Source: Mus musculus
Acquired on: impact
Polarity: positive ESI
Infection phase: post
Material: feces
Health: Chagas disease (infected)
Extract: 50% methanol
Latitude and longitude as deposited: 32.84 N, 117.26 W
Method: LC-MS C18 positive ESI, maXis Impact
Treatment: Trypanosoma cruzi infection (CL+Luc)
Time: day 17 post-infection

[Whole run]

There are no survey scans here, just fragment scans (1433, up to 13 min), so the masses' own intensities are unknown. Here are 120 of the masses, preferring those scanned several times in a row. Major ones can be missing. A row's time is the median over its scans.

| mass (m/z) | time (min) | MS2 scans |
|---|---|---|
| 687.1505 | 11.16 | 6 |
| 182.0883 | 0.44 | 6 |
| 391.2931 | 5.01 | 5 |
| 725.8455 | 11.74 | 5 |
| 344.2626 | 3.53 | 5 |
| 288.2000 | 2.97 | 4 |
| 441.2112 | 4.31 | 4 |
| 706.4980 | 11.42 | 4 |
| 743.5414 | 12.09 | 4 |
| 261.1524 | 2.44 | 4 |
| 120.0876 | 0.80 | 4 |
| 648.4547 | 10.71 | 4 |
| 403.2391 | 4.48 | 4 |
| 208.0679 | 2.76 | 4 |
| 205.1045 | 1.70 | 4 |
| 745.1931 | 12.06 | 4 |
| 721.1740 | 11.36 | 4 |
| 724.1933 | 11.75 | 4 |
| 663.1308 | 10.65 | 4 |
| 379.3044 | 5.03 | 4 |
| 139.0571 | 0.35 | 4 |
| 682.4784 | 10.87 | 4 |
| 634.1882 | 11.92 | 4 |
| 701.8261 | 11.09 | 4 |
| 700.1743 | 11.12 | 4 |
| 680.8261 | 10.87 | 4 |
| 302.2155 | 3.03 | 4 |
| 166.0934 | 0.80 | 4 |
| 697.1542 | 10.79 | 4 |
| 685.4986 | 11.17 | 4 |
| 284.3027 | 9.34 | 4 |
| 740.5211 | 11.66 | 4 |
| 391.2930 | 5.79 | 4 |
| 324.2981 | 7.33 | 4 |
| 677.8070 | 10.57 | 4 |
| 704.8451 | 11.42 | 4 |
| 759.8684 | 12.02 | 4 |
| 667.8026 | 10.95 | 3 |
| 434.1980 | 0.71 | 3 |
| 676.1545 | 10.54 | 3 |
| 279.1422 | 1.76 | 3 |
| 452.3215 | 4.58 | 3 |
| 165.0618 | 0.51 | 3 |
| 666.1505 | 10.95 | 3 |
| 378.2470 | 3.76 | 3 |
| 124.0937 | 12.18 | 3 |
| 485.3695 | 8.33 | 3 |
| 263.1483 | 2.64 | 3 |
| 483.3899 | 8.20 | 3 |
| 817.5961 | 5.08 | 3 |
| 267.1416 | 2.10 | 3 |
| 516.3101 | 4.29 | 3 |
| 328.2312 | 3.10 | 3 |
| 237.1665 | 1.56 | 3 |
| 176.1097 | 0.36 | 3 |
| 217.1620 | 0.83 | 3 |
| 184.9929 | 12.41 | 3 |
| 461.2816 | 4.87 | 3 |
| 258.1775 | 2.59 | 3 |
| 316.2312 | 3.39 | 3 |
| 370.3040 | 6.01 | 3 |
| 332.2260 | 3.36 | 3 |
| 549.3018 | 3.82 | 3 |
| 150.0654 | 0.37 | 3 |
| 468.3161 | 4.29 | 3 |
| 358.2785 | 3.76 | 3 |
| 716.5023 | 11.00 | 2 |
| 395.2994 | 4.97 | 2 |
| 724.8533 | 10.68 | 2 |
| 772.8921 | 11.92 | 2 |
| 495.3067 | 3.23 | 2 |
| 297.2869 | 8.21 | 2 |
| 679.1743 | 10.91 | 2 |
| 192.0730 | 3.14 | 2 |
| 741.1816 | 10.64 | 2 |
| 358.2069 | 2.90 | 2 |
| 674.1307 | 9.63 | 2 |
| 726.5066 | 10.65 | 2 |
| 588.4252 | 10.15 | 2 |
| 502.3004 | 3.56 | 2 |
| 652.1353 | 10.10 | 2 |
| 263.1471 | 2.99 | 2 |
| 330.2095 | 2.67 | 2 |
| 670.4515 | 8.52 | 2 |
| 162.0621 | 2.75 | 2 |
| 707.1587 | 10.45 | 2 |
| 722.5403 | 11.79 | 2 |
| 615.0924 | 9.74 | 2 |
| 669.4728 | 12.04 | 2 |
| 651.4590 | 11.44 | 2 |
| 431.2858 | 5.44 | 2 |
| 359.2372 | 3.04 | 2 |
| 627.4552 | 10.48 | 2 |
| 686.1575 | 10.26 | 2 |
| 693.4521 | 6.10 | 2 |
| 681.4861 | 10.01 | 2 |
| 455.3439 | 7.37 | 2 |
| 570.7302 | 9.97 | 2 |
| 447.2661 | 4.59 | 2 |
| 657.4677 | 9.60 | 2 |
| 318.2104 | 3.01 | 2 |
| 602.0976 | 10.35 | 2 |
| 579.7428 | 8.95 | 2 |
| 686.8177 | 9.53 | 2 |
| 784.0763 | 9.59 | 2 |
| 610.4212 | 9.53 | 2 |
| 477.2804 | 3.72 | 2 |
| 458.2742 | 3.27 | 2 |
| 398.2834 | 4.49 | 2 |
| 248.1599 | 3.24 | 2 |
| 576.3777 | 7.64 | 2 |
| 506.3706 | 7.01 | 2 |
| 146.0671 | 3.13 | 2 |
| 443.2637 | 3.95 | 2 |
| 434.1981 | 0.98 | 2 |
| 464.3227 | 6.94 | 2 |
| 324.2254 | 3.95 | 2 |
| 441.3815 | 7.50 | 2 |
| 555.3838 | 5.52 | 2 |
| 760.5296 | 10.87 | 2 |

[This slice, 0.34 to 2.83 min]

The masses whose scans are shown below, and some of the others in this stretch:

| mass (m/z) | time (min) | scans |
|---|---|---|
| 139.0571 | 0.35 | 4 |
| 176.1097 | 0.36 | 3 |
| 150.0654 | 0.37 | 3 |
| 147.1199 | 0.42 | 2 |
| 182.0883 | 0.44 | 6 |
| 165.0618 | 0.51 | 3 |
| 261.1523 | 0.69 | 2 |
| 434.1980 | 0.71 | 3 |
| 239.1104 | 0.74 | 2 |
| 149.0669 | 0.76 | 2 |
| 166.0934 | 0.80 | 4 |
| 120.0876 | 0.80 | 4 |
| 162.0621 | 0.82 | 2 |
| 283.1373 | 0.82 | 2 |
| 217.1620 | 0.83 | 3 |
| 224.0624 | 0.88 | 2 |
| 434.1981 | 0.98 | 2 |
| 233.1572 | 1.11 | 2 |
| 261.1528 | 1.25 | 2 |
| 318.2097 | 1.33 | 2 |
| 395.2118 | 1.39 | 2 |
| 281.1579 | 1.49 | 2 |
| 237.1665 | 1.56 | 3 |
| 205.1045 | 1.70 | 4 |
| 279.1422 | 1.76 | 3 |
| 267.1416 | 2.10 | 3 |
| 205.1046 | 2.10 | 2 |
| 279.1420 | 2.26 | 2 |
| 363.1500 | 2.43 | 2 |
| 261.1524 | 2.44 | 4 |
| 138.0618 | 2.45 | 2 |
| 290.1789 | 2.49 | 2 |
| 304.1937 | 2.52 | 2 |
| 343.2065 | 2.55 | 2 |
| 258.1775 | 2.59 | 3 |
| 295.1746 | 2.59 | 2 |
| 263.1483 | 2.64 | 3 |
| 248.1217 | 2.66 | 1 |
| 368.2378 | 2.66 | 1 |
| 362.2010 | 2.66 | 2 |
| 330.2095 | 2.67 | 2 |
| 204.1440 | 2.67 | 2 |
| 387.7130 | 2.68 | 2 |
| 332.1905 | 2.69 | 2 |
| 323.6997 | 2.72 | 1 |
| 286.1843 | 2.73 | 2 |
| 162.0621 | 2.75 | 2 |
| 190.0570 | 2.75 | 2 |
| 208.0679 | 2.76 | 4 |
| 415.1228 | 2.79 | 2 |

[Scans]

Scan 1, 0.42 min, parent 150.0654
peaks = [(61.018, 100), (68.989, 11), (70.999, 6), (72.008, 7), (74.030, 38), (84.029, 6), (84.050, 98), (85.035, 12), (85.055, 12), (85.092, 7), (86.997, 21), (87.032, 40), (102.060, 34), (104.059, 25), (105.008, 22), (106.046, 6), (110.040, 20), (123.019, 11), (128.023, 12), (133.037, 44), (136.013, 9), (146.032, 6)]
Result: Neutral losses: C2H7N to 105.008. No confident formula. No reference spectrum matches.

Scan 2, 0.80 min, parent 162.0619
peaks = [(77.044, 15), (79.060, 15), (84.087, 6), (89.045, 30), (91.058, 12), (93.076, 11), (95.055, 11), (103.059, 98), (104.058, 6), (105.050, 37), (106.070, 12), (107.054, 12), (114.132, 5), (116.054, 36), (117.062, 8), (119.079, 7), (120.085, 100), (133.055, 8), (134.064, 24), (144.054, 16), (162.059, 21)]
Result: C6H12NO2S+; most likely C6H11NO2S as [M+H]+. No structure assigned.

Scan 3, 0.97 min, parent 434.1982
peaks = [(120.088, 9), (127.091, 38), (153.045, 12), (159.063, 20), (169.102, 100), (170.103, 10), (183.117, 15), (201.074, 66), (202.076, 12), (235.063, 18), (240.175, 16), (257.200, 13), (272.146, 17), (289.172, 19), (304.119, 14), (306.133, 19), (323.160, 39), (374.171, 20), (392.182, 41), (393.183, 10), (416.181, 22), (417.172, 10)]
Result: Neutral losses: NH3 to 417.172, C6H10O5 to 272.146. No confident formula. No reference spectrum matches.

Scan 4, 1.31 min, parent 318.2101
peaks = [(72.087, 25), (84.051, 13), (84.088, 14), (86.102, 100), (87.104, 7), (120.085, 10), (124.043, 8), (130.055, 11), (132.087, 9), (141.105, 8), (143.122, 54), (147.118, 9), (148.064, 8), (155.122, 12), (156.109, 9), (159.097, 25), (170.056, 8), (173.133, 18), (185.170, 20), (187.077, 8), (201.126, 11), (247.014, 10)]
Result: Fragments with one fitting formula: 147.118 C11H15+, 141.105 C7H13N2O+. No confident formula. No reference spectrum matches.

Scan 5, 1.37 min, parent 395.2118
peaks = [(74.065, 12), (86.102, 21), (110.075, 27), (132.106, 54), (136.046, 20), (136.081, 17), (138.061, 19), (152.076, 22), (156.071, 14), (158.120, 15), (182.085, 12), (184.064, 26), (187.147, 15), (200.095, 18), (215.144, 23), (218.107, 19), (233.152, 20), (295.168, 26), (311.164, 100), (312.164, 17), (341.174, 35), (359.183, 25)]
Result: Reads as calcium adduct ion (CaC15H37N3O4S+).

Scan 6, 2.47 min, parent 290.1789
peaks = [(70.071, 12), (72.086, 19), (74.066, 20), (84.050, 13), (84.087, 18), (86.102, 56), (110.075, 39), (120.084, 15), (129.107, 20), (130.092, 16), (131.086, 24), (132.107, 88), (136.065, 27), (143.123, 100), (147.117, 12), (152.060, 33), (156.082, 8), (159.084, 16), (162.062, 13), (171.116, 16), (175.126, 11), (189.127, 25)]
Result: Fragments with one fitting formula: 156.082 C11H10N+. No confident formula. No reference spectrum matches.

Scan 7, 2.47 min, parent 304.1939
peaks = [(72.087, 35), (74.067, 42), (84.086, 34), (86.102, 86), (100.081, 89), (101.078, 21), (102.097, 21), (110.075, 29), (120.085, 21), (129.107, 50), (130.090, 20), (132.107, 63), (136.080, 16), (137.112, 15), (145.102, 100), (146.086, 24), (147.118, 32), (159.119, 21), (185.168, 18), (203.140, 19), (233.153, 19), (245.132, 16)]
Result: Fragments with one fitting formula: 159.119 C12H15+, 147.118 C11H15+. No confident formula. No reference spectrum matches.

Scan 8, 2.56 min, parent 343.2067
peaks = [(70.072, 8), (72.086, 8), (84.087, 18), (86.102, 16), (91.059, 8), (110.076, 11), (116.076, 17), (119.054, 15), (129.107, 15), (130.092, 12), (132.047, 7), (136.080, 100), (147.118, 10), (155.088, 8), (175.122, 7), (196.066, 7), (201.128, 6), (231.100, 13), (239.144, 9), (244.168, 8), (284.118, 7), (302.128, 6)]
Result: Ion formula probably C20H27N2O3+. Much of the strong signal is not assigned to this ion.

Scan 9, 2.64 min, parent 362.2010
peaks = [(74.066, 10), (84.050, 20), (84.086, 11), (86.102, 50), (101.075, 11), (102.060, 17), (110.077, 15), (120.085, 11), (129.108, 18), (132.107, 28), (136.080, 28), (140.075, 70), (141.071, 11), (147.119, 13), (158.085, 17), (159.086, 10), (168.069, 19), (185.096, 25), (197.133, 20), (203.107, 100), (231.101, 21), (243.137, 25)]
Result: Fragments with one fitting formula: 147.119 C11H15+, 141.071 C11H9+. No confident formula. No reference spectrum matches.

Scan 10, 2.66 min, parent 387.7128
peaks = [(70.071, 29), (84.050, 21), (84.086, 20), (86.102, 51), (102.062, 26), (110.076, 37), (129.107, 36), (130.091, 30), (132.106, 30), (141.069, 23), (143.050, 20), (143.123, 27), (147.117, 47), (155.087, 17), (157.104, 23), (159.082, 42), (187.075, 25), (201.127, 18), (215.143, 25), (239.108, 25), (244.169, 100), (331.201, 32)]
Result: Fragments with one fitting formula: 155.087 C12H11+. No confident formula. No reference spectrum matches.

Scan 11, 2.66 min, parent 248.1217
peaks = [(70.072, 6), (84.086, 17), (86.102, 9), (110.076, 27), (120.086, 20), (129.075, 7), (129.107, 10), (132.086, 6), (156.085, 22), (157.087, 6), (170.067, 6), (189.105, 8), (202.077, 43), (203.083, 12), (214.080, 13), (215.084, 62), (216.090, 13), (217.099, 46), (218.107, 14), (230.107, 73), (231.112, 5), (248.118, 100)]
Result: Likely metal adduct ion.

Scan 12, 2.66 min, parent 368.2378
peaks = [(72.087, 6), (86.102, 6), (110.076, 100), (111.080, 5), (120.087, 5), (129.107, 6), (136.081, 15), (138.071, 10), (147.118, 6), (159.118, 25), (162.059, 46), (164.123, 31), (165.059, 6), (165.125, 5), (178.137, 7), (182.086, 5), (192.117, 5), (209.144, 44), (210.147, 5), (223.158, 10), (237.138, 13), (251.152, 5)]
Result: Fragments with one fitting formula: 159.118 C12H15+, 147.118 C11H15+. No confident formula. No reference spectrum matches.

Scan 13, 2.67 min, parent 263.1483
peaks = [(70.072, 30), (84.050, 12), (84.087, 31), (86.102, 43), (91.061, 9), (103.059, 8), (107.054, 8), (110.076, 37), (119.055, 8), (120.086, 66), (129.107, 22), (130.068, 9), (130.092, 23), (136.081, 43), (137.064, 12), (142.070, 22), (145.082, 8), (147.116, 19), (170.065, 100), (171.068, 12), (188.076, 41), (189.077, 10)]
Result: No confident formula. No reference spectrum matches.

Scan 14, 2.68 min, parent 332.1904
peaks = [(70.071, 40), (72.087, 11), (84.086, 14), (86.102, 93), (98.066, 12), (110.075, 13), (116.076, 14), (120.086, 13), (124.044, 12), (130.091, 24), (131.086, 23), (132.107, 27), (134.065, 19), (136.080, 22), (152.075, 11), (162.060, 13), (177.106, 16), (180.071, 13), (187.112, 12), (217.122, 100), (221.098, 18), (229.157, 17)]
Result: Ion formula probably C19H26NO4+. A better scan would help confirm this. Much of the strong signal is not assigned to this ion.

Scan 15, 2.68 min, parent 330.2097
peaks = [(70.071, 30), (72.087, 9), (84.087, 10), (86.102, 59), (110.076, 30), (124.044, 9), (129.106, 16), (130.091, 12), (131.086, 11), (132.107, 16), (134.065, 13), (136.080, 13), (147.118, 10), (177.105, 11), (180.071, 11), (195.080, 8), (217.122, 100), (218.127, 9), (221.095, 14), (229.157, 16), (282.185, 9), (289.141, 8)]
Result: Fragments with one fitting formula: 147.118 C11H15+, 131.086 C10H11+. No confident formula. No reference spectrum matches.

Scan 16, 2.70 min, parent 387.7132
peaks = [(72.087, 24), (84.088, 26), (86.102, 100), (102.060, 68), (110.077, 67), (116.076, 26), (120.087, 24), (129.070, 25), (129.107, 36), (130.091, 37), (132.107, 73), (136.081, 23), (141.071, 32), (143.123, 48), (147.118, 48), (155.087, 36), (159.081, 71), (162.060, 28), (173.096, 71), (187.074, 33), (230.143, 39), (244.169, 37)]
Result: Fragments with one fitting formula: 155.087 C12H11+, 147.118 C11H15+, 141.071 C11H9+. No confident formula. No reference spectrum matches.

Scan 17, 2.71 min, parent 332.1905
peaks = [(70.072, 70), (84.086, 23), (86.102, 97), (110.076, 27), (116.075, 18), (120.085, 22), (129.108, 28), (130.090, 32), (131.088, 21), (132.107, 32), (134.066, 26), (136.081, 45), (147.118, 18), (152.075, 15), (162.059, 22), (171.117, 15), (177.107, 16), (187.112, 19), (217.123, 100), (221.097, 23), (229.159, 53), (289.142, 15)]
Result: Ion formula probably C19H26NO4+. A better scan would help confirm this. Much of the strong signal is not assigned to this ion.

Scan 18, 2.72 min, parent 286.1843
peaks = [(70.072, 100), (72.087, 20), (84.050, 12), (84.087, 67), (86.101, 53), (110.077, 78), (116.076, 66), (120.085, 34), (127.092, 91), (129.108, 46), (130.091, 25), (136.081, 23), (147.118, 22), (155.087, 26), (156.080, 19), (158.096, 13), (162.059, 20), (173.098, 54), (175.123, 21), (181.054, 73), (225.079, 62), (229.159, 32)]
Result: No confident formula. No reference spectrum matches.

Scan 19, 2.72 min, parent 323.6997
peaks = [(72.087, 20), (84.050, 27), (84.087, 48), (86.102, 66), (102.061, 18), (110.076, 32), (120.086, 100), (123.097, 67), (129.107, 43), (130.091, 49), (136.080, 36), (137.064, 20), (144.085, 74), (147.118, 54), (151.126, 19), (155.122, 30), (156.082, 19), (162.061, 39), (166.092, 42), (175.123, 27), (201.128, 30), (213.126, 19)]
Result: No confident formula. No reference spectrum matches.

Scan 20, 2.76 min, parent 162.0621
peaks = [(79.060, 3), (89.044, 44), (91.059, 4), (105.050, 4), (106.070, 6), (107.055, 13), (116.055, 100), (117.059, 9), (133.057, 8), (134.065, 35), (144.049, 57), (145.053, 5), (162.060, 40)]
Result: C6H12NO2S+; most likely C6H11NO2S as [M+H]+. No structure assigned.
Annotated peaks:
m/z 91.059 C4H11S+ loss of C2HNO2
m/z 106.070 C4H12NS+ loss of C2O2
m/z 116.055 C5H10NS+ loss of CH2O2
m/z 134.065 C5H12NOS+ loss of CO
m/z 144.049 C6H10NOS+ loss of H2O
m/z 162.060 precursor

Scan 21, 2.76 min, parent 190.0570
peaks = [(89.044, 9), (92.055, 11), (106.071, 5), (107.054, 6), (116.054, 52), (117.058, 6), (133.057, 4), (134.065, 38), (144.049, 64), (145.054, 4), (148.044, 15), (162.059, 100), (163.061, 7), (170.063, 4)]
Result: Reads as aluminium adduct ion (AlC10H11O2+).

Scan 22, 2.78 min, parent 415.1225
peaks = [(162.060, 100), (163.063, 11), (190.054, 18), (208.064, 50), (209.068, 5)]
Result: Possibly a dimer of the ion at 208.064. Candidate ion formulas, none certain: C14H27N2O8S2+ 0.20. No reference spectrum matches.

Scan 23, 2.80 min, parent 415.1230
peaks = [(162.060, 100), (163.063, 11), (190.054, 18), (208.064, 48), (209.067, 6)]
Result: Candidate ion formulas, none certain: C14H27N2O8S2+ 0.20. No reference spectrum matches.

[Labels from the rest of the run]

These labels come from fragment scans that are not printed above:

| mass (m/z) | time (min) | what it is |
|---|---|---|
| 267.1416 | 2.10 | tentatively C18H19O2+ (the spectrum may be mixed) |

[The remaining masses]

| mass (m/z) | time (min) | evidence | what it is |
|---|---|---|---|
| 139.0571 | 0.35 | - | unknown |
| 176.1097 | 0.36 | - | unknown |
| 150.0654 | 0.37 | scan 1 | unknown |
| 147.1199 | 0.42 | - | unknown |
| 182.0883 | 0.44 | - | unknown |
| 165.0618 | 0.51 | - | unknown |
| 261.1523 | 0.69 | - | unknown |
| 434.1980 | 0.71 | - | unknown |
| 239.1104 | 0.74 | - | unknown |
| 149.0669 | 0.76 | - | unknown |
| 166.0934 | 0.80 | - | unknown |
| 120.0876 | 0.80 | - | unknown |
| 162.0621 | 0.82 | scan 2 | probably C6H11NO2S [M+H]+ |
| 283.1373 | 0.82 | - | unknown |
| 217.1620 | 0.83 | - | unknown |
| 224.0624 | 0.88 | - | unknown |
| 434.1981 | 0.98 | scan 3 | unknown |
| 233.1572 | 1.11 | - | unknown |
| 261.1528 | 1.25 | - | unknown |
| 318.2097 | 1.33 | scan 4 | unknown |
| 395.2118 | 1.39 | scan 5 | probably a calcium adduct ion |
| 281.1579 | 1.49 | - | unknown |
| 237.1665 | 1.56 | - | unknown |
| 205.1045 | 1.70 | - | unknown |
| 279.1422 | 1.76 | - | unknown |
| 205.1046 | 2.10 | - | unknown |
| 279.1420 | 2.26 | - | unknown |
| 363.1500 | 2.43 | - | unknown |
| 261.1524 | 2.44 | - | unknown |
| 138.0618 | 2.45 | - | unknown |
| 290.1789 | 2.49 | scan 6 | unknown |
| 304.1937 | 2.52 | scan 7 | unknown |
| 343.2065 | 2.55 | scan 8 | tentatively C20H27N2O3+ (the spectrum may be mixed) |
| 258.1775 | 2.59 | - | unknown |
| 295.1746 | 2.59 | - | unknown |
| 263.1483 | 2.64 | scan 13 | unknown |
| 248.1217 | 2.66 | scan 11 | probably a metal adduct ion |
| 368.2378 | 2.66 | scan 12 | unknown |
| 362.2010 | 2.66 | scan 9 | unknown |
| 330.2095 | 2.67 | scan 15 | unknown |
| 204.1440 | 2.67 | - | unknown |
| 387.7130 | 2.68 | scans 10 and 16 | unknown |
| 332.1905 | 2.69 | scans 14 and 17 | tentatively C19H26NO4+ (the spectrum may be mixed) |
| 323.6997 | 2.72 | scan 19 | unknown |
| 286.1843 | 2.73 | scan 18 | unknown |
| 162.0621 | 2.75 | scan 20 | probably C6H11NO2S [M+H]+ |
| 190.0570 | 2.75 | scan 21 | probably an aluminium adduct ion |
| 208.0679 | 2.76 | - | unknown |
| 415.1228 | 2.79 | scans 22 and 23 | unknown |